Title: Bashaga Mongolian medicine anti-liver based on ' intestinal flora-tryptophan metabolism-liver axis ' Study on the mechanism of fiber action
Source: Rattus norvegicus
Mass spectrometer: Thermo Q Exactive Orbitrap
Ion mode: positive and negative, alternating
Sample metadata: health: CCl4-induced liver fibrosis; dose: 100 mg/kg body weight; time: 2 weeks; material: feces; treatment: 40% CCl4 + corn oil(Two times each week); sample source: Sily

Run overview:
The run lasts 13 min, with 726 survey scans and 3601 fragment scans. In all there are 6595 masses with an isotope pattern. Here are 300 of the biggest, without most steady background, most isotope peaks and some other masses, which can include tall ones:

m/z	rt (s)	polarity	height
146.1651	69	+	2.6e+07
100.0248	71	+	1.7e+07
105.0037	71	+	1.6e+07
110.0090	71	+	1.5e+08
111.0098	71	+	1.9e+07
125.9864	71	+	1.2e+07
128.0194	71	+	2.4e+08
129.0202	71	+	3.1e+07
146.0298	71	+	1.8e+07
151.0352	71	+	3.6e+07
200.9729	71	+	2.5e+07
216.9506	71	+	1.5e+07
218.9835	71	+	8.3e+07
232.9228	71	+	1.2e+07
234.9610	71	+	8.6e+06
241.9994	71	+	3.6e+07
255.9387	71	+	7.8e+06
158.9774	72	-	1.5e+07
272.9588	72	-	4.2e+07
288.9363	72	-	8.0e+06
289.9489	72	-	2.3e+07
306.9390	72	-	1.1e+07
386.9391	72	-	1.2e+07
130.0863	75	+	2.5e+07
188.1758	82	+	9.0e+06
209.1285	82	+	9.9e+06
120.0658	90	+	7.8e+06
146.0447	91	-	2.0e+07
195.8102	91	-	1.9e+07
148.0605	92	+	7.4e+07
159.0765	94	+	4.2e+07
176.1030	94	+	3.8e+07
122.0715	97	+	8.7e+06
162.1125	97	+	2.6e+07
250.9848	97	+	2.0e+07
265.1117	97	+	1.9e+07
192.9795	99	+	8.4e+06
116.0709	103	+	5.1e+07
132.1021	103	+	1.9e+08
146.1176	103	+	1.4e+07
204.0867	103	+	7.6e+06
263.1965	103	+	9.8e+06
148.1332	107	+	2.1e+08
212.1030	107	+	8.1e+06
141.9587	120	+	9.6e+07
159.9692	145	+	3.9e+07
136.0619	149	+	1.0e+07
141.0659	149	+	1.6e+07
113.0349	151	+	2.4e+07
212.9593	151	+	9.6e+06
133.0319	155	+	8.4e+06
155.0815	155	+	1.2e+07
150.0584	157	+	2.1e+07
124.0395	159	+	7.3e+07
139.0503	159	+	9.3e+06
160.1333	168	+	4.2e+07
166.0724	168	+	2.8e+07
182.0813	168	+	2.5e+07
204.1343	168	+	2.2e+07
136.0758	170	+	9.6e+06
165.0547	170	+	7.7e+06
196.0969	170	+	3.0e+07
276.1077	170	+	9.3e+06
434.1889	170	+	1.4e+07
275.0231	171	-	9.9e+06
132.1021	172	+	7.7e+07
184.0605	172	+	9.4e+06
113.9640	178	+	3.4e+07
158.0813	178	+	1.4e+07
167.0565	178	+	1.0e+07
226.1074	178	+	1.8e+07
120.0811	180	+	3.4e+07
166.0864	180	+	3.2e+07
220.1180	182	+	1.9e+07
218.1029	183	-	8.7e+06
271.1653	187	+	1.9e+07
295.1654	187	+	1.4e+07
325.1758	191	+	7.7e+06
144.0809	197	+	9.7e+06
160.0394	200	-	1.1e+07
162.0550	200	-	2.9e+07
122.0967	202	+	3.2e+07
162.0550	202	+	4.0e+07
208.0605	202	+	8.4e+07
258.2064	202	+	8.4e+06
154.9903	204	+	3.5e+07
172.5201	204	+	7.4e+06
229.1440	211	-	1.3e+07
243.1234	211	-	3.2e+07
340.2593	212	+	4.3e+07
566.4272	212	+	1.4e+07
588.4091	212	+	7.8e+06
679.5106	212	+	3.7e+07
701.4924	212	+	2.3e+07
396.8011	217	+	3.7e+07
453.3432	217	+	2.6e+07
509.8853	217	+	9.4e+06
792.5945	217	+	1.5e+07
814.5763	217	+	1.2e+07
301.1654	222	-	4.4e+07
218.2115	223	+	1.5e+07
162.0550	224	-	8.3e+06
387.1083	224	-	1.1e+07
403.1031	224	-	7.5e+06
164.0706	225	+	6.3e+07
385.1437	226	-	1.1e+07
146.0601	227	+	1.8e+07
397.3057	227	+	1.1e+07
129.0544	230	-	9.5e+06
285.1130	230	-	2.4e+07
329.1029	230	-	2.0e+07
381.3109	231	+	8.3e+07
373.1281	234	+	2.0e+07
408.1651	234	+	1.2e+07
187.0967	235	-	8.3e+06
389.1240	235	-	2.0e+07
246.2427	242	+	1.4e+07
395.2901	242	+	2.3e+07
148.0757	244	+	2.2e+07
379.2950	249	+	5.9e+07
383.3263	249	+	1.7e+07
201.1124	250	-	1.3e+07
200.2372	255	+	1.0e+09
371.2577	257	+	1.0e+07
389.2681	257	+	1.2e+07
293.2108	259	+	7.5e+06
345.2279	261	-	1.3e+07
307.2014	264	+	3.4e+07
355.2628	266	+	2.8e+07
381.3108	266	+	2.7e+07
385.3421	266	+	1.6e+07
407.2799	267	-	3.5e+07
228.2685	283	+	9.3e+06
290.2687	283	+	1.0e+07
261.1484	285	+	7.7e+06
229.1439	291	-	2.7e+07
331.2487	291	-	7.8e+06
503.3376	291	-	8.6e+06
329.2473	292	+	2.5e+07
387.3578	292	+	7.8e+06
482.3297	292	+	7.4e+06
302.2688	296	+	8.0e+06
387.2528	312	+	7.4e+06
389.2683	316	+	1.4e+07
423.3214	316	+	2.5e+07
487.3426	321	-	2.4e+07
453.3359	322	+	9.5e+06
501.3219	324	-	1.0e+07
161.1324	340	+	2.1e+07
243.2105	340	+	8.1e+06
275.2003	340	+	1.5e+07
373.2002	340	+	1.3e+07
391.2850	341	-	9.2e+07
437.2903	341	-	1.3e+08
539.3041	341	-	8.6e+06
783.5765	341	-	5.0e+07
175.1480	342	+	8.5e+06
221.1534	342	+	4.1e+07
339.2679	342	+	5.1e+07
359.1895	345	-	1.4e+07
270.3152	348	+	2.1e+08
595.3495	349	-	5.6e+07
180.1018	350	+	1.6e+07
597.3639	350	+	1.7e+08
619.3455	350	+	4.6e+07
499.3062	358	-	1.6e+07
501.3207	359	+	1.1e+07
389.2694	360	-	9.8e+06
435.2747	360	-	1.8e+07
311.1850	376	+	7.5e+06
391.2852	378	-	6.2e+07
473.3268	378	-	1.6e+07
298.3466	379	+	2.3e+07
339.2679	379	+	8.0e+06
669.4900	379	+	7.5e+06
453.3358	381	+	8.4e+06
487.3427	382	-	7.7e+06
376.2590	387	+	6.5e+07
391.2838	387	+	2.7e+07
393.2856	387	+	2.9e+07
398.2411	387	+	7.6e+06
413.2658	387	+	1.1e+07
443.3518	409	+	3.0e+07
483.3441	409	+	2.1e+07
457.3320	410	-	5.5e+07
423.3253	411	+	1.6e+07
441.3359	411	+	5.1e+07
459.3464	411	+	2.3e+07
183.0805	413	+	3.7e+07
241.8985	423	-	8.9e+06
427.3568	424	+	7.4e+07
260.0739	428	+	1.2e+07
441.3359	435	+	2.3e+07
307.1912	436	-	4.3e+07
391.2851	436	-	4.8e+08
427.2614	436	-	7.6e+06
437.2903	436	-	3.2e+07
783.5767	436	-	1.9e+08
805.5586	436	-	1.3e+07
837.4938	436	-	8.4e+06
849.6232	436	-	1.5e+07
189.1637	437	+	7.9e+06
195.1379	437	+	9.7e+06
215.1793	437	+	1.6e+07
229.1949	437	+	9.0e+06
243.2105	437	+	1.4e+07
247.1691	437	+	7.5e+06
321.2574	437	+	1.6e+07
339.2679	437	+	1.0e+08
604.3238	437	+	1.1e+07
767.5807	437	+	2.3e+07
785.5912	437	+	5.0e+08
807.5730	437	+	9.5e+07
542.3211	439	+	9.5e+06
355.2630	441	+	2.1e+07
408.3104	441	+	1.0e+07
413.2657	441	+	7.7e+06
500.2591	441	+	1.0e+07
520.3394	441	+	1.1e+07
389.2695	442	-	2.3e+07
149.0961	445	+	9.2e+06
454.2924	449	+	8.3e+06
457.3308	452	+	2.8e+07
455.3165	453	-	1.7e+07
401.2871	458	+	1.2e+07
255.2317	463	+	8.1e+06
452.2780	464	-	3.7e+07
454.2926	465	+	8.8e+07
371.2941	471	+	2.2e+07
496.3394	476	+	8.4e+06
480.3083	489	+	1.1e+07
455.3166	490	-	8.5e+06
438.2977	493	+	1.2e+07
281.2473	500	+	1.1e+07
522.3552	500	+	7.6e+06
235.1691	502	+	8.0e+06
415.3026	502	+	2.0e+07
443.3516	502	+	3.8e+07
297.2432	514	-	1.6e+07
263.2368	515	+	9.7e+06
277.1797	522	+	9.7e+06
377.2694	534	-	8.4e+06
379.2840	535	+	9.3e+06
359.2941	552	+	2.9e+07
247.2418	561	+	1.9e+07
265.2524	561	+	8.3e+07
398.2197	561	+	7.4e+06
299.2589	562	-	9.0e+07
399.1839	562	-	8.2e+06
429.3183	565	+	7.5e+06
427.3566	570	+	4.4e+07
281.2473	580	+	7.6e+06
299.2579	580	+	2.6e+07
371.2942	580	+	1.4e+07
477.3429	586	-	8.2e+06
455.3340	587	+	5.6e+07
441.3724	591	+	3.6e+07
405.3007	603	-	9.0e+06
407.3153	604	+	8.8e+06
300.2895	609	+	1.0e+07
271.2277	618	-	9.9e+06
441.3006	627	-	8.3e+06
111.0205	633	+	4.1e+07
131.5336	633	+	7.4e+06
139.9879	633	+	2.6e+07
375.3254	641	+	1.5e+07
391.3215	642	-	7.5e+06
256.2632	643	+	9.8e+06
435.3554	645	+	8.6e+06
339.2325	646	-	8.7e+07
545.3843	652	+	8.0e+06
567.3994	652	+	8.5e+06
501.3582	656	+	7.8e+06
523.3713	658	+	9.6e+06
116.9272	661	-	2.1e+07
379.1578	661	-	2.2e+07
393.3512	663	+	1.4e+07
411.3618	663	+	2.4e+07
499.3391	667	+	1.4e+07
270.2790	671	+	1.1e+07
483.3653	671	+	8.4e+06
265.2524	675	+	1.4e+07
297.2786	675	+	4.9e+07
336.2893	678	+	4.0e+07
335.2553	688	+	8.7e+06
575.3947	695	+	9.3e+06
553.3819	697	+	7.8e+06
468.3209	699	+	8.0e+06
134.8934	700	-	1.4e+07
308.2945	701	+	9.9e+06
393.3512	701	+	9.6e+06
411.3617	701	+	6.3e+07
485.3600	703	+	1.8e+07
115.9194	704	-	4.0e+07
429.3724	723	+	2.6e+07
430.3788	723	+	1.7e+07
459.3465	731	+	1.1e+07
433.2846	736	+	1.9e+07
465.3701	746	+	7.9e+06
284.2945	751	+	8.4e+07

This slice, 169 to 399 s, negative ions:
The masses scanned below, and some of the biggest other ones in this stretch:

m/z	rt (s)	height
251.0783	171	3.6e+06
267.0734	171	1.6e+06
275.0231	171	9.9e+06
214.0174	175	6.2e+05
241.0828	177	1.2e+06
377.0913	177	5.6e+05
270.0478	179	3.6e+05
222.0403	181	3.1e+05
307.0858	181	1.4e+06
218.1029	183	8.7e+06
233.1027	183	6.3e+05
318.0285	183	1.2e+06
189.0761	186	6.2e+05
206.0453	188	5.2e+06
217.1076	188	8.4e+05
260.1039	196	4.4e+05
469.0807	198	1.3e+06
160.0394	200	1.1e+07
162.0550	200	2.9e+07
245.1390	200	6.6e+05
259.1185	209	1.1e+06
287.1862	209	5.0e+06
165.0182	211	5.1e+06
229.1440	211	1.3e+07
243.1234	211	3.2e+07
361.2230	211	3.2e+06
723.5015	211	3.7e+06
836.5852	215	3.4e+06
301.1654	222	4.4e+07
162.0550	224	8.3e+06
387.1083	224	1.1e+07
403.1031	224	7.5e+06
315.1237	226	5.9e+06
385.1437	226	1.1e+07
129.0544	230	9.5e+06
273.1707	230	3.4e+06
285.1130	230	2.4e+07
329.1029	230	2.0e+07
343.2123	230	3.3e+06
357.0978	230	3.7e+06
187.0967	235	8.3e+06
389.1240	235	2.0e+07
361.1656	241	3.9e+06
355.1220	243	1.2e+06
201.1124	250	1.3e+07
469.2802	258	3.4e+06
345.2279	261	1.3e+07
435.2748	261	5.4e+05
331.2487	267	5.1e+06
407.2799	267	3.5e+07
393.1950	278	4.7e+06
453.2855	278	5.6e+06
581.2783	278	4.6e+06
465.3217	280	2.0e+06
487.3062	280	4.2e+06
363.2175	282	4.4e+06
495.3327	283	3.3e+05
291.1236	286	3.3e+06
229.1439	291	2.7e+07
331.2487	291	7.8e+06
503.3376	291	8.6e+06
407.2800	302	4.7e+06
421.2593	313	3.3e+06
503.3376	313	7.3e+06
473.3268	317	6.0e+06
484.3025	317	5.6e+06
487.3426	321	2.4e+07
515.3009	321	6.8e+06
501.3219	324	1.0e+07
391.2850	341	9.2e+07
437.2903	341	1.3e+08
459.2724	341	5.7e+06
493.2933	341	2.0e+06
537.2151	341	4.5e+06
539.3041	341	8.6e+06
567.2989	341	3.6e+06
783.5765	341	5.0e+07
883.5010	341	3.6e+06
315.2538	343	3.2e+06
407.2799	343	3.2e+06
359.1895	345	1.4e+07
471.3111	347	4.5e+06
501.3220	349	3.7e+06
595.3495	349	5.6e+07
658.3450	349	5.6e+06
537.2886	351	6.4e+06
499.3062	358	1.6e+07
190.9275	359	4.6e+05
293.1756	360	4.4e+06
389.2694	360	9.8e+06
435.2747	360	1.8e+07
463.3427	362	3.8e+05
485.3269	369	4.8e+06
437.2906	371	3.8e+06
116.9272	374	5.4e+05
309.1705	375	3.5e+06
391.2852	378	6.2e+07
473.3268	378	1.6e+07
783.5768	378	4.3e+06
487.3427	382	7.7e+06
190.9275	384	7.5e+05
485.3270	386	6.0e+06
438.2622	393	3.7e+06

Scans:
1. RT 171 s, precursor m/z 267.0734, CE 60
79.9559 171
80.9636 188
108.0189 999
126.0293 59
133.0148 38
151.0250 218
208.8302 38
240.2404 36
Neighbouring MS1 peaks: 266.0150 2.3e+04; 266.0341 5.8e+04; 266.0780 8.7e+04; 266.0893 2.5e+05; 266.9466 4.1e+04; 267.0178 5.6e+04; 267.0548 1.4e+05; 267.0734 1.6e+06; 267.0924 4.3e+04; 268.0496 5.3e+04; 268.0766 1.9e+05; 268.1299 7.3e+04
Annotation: C10H11N4O5-; most likely C10H12N4O5 as [M-H]-. No structure assigned. (p = 0.98).
Candidates for C10H12N4O5 [M-H]-, with the chance of each:
  O=c1[nH]c(=O)c2ncn(C3CC(O)C(CO)O3)c2[nH]1, p=0.07
  xanthosine, O=c1nc(O)c2c(ncn2C2CC(O)C(CO)O2)[nH]1, p=0.04
  O=c1[nH]c(=O)n2c3c1ncn3C(CO)OC(CO)C2, p=0.03
  not listed, p=0.86

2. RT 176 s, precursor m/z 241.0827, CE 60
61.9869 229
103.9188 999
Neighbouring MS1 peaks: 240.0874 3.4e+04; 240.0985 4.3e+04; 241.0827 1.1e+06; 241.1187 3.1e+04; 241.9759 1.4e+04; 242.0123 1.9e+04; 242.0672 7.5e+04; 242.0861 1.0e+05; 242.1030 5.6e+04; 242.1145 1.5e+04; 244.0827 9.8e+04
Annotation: Reads as inorganic or metal-containing ion. (p = 0.80)

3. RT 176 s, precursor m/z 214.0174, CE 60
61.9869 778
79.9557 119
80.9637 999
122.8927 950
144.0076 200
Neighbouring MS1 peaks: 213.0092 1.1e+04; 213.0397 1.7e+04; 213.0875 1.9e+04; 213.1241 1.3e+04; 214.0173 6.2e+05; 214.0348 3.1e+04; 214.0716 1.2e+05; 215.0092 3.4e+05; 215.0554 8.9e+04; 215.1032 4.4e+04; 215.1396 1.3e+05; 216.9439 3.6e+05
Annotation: Reads as inorganic or metal-containing ion. (p = 0.80)

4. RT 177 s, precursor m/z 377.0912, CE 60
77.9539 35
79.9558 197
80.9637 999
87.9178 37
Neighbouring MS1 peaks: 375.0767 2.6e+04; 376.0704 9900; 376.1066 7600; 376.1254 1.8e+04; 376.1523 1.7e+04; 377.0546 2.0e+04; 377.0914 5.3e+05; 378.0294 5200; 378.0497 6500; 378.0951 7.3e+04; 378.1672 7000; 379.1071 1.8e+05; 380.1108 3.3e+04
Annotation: Tentative composition C15H21O9S-.

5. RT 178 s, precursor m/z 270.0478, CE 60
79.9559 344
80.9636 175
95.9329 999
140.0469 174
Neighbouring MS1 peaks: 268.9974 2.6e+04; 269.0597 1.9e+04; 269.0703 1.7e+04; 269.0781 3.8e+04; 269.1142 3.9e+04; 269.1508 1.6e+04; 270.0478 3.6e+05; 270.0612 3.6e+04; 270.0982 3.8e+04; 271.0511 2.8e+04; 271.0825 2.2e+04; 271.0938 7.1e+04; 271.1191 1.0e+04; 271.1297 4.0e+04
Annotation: Reads as inorganic or metal-containing ion. (p = 0.80)

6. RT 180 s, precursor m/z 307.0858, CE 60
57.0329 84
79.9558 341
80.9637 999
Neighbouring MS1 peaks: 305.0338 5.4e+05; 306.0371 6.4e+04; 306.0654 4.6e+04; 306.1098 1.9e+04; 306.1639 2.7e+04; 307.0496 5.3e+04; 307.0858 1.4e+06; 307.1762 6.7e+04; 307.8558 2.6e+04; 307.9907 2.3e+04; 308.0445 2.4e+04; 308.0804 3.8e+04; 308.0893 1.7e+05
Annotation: Composition C12H19O7S-; not identified further. This scan alone may not settle the call. Some main peaks are unassigned, so the spectrum may be mixed.

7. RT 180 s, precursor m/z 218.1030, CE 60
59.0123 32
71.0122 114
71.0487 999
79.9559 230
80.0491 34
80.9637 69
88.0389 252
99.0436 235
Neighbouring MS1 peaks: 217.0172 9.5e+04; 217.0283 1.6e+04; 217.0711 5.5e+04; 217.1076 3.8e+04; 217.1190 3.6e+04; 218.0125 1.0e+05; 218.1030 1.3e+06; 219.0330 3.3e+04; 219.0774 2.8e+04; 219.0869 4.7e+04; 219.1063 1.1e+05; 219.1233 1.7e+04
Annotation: [M-H]- of C9H17NO5; best candidate, uncertain: pantothenic acid, CC(C)(CO)C(O)C(=O)NCCC(=O)O.

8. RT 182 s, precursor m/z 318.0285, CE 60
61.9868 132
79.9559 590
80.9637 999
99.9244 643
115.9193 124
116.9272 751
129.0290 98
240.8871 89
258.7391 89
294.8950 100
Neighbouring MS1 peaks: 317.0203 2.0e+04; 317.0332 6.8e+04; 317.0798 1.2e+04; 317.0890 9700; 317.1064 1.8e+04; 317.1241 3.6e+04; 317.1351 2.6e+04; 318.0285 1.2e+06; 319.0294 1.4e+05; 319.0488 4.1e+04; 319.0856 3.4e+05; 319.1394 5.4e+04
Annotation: Reads as inorganic or metal-containing ion. (p = 0.80)

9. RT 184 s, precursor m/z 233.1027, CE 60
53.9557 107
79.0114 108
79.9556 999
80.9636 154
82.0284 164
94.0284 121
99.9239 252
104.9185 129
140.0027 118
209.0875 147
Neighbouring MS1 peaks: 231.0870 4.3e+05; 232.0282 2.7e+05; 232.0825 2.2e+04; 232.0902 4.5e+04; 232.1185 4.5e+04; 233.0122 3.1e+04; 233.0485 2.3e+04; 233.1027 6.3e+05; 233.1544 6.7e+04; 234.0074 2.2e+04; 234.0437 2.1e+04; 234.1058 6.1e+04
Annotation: Reads as inorganic or metal-containing ion. This scan alone may not settle the call. (p = 0.78)

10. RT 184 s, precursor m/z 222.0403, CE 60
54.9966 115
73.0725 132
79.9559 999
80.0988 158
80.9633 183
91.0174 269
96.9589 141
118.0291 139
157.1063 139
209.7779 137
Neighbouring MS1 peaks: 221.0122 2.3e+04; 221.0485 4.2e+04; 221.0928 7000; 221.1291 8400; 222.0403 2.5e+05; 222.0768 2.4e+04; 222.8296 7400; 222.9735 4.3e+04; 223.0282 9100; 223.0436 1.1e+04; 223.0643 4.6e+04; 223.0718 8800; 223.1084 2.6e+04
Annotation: Tentative composition C10H8NO5-. This ion alone may not settle the call. Some main peaks are unassigned, so the spectrum may be mixed.

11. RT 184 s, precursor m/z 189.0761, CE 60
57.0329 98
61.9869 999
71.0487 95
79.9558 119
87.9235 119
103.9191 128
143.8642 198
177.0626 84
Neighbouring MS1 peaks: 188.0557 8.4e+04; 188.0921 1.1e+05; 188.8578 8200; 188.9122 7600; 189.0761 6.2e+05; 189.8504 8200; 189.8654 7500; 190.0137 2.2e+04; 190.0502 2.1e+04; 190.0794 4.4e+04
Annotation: Reads as inorganic or metal-containing ion. (p = 0.80)

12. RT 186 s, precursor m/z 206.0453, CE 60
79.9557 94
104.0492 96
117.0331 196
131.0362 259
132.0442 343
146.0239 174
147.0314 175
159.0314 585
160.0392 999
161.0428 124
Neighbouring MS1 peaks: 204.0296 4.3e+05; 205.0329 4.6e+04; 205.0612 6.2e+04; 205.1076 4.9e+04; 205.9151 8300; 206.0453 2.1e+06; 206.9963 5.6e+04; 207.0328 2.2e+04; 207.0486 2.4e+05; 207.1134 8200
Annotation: Tentative composition C10H8NO4-.

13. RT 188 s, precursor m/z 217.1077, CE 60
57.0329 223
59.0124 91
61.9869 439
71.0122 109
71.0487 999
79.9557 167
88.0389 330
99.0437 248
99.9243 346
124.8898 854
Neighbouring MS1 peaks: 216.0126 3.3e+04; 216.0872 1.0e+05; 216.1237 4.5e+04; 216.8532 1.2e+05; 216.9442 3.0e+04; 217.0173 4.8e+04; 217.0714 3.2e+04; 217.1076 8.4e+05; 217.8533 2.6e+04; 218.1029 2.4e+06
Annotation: Reads as inorganic or metal-containing ion. This scan alone may not settle the call. (p = 0.78)

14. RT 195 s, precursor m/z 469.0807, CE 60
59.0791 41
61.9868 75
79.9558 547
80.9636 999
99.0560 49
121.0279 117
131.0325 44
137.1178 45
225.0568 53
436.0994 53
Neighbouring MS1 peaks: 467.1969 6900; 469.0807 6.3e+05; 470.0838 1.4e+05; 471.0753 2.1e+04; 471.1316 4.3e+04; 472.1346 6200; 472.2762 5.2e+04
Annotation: Reads as inorganic or metal-containing ion. (p = 0.80)

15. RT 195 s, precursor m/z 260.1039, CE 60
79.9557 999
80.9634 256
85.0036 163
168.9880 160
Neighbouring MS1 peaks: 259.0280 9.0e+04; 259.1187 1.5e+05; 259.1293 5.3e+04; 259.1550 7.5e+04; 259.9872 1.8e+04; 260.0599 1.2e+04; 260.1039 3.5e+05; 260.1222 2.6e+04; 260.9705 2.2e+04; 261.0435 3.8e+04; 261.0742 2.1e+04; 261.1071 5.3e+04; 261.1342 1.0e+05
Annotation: Tentative composition C13H14N3O3-. Some main peaks are unassigned, so the spectrum may be mixed.

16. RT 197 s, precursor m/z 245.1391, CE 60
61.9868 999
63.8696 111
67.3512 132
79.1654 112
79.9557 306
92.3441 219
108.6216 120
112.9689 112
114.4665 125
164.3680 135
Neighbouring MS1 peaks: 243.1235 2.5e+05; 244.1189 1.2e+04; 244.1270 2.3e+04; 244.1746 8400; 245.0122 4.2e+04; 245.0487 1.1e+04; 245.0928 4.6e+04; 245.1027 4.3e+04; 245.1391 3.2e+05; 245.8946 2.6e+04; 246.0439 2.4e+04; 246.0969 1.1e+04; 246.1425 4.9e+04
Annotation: Tentative composition C12H21O5-. Some main peaks are unassigned, so the spectrum may be mixed.

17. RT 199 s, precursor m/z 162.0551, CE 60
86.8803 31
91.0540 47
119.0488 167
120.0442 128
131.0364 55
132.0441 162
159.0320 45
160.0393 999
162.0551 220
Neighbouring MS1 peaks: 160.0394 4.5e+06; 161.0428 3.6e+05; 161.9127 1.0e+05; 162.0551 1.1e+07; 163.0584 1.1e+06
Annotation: Mass differences fit CH2O to 132.0441, C2H2O to 120.0442, HNCO to 119.0488.

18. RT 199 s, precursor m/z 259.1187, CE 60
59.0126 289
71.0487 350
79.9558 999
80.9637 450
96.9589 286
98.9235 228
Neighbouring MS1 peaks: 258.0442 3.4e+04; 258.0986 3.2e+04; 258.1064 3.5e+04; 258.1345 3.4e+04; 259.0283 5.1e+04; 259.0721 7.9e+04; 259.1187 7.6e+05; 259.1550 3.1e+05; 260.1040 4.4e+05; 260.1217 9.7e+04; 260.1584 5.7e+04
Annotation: Tentative composition C12H19O6-. This scan alone may not settle the call. Some main peaks are unassigned, so the spectrum may be mixed.

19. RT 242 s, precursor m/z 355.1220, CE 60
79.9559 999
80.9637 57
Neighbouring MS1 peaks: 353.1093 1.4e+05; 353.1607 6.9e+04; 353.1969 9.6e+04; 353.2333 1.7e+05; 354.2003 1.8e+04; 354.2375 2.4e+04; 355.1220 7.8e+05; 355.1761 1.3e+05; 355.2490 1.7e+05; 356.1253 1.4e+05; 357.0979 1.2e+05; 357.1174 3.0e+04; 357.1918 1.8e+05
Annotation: Tentative composition C17H23O6S-. Some main peaks are unassigned, so the spectrum may be mixed.

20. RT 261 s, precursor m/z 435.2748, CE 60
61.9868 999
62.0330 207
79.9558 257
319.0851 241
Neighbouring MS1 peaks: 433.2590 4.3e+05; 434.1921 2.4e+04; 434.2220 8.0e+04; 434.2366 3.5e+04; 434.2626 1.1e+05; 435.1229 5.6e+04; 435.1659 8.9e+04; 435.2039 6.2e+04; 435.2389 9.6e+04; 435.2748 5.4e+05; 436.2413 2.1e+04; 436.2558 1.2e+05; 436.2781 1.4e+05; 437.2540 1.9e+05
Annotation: Tentative composition C25H39O6-. Some main peaks are unassigned, so the spectrum may be mixed.

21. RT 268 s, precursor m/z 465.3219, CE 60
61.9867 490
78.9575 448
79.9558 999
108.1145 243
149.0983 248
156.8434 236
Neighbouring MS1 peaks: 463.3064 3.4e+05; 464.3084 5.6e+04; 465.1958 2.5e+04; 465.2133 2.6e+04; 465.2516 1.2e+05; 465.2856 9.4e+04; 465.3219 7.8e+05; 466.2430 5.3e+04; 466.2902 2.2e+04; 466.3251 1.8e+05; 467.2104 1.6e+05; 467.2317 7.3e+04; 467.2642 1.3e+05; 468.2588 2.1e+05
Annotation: Tentative composition C27H45O6-. Some main peaks are unassigned, so the spectrum may be mixed.

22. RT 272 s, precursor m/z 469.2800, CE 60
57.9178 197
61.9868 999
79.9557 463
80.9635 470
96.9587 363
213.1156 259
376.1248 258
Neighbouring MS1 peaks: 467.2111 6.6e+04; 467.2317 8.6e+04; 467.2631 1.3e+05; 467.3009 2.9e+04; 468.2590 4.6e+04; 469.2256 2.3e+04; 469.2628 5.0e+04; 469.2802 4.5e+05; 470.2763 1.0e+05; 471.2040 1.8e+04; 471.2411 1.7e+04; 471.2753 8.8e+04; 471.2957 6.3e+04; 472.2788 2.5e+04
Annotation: Tentative composition C25H41O8-. This ion alone may not settle the call. Some main peaks are unassigned, so the spectrum may be mixed.

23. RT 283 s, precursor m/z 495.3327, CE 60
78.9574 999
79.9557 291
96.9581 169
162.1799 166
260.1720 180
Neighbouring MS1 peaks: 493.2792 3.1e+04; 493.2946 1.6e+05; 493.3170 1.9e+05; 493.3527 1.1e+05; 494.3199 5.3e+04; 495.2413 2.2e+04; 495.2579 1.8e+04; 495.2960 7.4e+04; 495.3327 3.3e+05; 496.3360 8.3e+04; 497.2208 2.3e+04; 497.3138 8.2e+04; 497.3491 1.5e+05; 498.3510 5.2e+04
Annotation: Tentative composition C28H47O7-. This ion alone may not settle the call. Some main peaks are unassigned, so the spectrum may be mixed.

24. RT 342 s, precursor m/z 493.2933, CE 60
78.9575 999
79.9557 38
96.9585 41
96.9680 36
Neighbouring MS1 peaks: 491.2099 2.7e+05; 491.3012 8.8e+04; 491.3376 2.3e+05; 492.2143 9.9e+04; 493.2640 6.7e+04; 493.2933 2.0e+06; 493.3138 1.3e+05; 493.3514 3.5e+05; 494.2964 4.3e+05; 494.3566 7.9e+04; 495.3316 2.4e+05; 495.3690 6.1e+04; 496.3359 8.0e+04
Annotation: Tentative composition C29H42NaO5-. This ion alone may not settle the call. Some main peaks are unassigned, so the spectrum may be mixed.

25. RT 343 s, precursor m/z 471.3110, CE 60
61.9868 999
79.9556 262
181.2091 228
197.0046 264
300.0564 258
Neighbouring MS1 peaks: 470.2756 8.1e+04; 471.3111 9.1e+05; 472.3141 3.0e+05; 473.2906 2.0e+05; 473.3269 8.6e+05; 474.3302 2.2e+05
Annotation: Tentative composition C29H43O5-. Some main peaks are unassigned, so the spectrum may be mixed.

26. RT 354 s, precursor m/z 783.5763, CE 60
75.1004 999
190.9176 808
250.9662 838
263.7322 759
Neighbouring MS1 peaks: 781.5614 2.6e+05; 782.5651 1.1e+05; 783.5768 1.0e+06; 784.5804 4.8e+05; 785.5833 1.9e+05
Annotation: Composition C48H79O8-; not identified further. This scan alone may not settle the call. Some main peaks are unassigned, so the spectrum may be mixed.

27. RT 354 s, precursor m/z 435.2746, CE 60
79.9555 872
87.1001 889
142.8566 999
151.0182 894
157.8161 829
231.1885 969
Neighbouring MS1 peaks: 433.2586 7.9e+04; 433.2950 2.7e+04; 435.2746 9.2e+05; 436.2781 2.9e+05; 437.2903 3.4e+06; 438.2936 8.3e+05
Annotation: Composition C25H39O6-; not identified further. This scan alone may not settle the call. Some main peaks are unassigned, so the spectrum may be mixed.

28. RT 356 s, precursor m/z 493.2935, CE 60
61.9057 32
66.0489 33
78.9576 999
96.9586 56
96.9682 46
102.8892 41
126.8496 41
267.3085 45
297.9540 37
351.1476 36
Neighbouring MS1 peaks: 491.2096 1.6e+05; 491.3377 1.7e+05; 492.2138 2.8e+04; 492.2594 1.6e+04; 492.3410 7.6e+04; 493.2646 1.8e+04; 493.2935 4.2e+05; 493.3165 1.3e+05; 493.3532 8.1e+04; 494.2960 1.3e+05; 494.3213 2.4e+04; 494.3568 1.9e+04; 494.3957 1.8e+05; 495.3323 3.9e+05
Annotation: Tentative composition C29H42NaO5-. This ion alone may not settle the call. Some main peaks are unassigned, so the spectrum may be mixed.

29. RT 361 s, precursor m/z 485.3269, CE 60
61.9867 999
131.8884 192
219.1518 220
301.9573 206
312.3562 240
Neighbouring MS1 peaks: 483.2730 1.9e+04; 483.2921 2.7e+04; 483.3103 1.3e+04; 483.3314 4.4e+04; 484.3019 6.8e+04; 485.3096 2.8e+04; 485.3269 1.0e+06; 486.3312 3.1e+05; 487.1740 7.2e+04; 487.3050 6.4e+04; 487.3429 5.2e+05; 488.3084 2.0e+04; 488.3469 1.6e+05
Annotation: Tentative composition C30H45O5-. Some main peaks are unassigned, so the spectrum may be mixed.

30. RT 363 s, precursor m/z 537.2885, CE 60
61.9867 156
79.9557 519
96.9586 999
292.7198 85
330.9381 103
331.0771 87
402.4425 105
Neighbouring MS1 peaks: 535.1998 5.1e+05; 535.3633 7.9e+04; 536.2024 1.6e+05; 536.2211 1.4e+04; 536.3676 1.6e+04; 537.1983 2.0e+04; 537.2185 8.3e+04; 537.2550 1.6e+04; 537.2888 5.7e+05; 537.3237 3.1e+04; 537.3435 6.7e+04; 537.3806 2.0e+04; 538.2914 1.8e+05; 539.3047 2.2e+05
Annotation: Tentative composition C27H46NaO7S-. This ion alone may not settle the call.

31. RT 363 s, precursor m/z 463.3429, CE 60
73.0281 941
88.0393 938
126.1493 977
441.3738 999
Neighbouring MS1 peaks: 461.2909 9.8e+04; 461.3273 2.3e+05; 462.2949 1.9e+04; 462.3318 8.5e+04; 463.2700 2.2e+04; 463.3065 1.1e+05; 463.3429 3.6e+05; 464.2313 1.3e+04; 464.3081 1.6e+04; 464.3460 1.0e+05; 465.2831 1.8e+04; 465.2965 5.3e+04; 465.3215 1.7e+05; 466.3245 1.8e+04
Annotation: Tentative composition C28H47O5-. Some main peaks are unassigned, so the spectrum may be mixed.

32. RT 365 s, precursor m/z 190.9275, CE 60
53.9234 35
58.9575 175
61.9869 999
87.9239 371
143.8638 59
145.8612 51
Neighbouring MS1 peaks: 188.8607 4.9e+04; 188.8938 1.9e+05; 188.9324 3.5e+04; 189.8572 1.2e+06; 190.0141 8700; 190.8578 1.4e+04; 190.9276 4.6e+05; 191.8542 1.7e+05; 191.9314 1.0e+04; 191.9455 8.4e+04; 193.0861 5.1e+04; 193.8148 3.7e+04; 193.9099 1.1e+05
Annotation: Reads as inorganic or metal-containing ion. (p = 0.80)

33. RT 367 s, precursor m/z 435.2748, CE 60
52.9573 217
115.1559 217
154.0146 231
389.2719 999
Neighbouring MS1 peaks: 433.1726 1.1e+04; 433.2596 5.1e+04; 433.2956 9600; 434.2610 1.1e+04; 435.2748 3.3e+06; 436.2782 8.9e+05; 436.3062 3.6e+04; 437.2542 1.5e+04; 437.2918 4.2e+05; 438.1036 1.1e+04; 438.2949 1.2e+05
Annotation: Composition C25H39O6-; not identified further. (p = 1.00).
Fragment ions:
  389.2719 = C24H37O4- (loss of CH2O2)

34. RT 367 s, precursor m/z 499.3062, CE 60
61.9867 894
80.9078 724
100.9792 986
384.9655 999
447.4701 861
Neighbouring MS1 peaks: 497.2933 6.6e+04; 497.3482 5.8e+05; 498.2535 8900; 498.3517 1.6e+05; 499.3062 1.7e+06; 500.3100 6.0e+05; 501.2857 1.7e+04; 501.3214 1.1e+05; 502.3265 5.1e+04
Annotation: Tentative composition C30H43O6-. Some main peaks are unassigned, so the spectrum may be mixed.

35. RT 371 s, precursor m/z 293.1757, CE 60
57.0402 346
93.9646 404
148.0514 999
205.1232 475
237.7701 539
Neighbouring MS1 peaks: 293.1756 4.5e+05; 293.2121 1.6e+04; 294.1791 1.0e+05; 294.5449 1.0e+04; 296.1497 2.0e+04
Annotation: Composition C17H25O4-; not identified further. Some main peaks are unassigned, so the spectrum may be mixed.

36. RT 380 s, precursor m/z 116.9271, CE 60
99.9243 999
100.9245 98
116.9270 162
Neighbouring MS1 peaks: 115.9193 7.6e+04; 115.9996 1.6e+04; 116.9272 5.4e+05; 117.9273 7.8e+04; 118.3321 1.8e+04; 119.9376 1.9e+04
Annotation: Reads as inorganic or metal-containing ion. (p = 0.65)

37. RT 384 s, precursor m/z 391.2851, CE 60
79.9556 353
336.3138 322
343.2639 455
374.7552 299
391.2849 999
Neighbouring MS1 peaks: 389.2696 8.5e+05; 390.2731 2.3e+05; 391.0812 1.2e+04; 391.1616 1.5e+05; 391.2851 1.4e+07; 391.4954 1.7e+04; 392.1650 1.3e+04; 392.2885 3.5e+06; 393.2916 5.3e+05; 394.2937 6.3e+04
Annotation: Composition C24H39O4-; not identified further. This scan alone may not settle the call.

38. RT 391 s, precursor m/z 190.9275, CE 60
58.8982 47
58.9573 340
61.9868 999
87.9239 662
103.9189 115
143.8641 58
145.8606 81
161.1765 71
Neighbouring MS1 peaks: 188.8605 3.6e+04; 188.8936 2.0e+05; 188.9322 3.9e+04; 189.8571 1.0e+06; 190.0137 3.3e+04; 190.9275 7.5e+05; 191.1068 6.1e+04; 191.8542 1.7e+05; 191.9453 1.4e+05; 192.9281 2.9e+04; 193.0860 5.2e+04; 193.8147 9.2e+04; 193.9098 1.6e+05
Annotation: Reads as inorganic or metal-containing ion. (p = 0.80)

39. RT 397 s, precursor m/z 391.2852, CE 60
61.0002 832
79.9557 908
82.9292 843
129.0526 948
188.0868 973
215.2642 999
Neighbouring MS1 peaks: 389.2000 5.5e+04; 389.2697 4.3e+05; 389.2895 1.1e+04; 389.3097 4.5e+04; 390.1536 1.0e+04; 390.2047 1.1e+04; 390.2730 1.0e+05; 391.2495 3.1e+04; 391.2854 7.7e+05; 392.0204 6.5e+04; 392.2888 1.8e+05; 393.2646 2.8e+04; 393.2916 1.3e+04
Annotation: Tentative composition C24H39O4-. Some main peaks are unassigned, so the spectrum may be mixed.

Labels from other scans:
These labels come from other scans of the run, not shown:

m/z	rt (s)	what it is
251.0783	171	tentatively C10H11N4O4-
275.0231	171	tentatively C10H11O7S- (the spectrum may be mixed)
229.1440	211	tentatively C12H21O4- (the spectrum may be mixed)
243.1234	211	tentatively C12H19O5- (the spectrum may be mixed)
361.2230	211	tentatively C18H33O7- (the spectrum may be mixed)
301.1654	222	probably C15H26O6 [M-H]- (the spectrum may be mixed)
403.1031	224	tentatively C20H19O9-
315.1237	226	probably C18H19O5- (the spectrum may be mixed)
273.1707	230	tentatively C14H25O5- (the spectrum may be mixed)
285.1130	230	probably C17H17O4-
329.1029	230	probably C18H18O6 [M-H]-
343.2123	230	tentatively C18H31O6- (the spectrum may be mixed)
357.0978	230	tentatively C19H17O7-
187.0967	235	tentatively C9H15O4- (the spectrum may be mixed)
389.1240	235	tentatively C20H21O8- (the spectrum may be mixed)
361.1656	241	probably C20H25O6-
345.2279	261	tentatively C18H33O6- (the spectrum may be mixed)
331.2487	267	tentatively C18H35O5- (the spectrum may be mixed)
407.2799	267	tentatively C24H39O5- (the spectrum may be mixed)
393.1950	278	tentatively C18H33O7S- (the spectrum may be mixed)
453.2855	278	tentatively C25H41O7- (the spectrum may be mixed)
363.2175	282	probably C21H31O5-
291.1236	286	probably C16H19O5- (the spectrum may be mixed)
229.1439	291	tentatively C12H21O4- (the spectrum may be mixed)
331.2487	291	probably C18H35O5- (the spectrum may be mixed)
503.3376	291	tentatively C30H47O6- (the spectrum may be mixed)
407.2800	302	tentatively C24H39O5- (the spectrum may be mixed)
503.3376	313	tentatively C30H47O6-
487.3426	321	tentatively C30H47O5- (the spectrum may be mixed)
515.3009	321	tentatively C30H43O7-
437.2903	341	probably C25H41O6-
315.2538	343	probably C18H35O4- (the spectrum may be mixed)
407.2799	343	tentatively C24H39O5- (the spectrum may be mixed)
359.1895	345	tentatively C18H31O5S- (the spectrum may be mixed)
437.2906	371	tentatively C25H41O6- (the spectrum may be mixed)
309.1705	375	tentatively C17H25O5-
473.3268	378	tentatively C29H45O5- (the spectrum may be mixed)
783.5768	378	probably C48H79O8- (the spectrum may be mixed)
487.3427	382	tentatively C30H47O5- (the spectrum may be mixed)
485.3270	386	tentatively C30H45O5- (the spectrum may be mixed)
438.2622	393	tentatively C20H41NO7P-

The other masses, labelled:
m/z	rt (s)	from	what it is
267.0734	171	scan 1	probably C10H12N4O5 [M-H]-
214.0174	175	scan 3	probably an inorganic or metal-containing ion
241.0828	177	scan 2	probably an inorganic or metal-containing ion
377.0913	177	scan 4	tentatively C15H21O9S-
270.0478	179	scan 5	probably an inorganic or metal-containing ion
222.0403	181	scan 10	tentatively C10H8NO5- (the spectrum may be mixed)
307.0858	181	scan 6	probably C12H19O7S- (the spectrum may be mixed)
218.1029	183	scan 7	tentatively pantothenic acid, C9H17NO5 [M-H]-
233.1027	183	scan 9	probably an inorganic or metal-containing ion
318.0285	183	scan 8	probably an inorganic or metal-containing ion
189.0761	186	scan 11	probably an inorganic or metal-containing ion
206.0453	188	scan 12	tentatively C10H8NO4-
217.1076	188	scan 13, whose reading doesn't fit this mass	unknown
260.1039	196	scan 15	tentatively C13H14N3O3- (the spectrum may be mixed)
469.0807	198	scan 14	probably an inorganic or metal-containing ion
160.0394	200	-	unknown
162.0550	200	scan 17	unknown
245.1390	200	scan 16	tentatively C12H21O5- (the spectrum may be mixed)
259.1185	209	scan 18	tentatively C12H19O6- (the spectrum may be mixed)
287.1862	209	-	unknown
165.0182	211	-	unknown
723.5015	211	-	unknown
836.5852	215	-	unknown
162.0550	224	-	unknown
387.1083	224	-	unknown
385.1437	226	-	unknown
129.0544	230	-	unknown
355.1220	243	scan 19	tentatively C17H23O6S- (the spectrum may be mixed)
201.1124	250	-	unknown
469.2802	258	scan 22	tentatively C25H41O8- (the spectrum may be mixed)
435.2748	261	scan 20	tentatively C25H39O6- (the spectrum may be mixed)
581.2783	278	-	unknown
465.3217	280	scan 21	tentatively C27H45O6- (the spectrum may be mixed)
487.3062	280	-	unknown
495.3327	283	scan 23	tentatively C28H47O7- (the spectrum may be mixed)
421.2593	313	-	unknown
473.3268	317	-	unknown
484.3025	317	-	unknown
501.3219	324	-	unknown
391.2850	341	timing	probably [M-H]- of the molecule that gives 437.2903 (C24H40O4)
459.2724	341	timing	probably [M-H+HCOONa]- of the molecule that gives 437.2903 (C24H40O4)
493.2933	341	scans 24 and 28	tentatively C29H42NaO5- (the spectrum may be mixed)
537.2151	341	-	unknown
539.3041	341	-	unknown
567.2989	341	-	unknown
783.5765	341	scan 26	probably C48H79O8- (the spectrum may be mixed)
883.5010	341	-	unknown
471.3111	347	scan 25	tentatively C29H43O5- (the spectrum may be mixed)
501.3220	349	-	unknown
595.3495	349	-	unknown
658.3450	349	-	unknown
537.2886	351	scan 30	tentatively C27H46NaO7S-
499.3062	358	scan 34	tentatively C30H43O6- (the spectrum may be mixed)
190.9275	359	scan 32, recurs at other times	probably an inorganic or metal-containing ion (perhaps background, or a peak's tail)
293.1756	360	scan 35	probably C17H25O4- (the spectrum may be mixed)
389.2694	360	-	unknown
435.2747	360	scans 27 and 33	probably C25H39O6- (the spectrum may be mixed)
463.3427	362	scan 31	tentatively C28H47O5- (the spectrum may be mixed)
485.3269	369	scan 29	tentatively C30H45O5- (the spectrum may be mixed)
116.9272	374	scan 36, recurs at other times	probably an inorganic or metal-containing ion (perhaps background, or a peak's tail)
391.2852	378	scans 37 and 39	probably C24H39O4-
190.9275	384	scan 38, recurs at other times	probably an inorganic or metal-containing ion (perhaps background, or a peak's tail)

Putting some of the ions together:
- At 341 s, 3 masses probably come from one molecule, C24H40O4: 437.2903 [M+HCOO]-, 391.2850 [M-H]- and 459.2724 [M-H+HCOONa]-.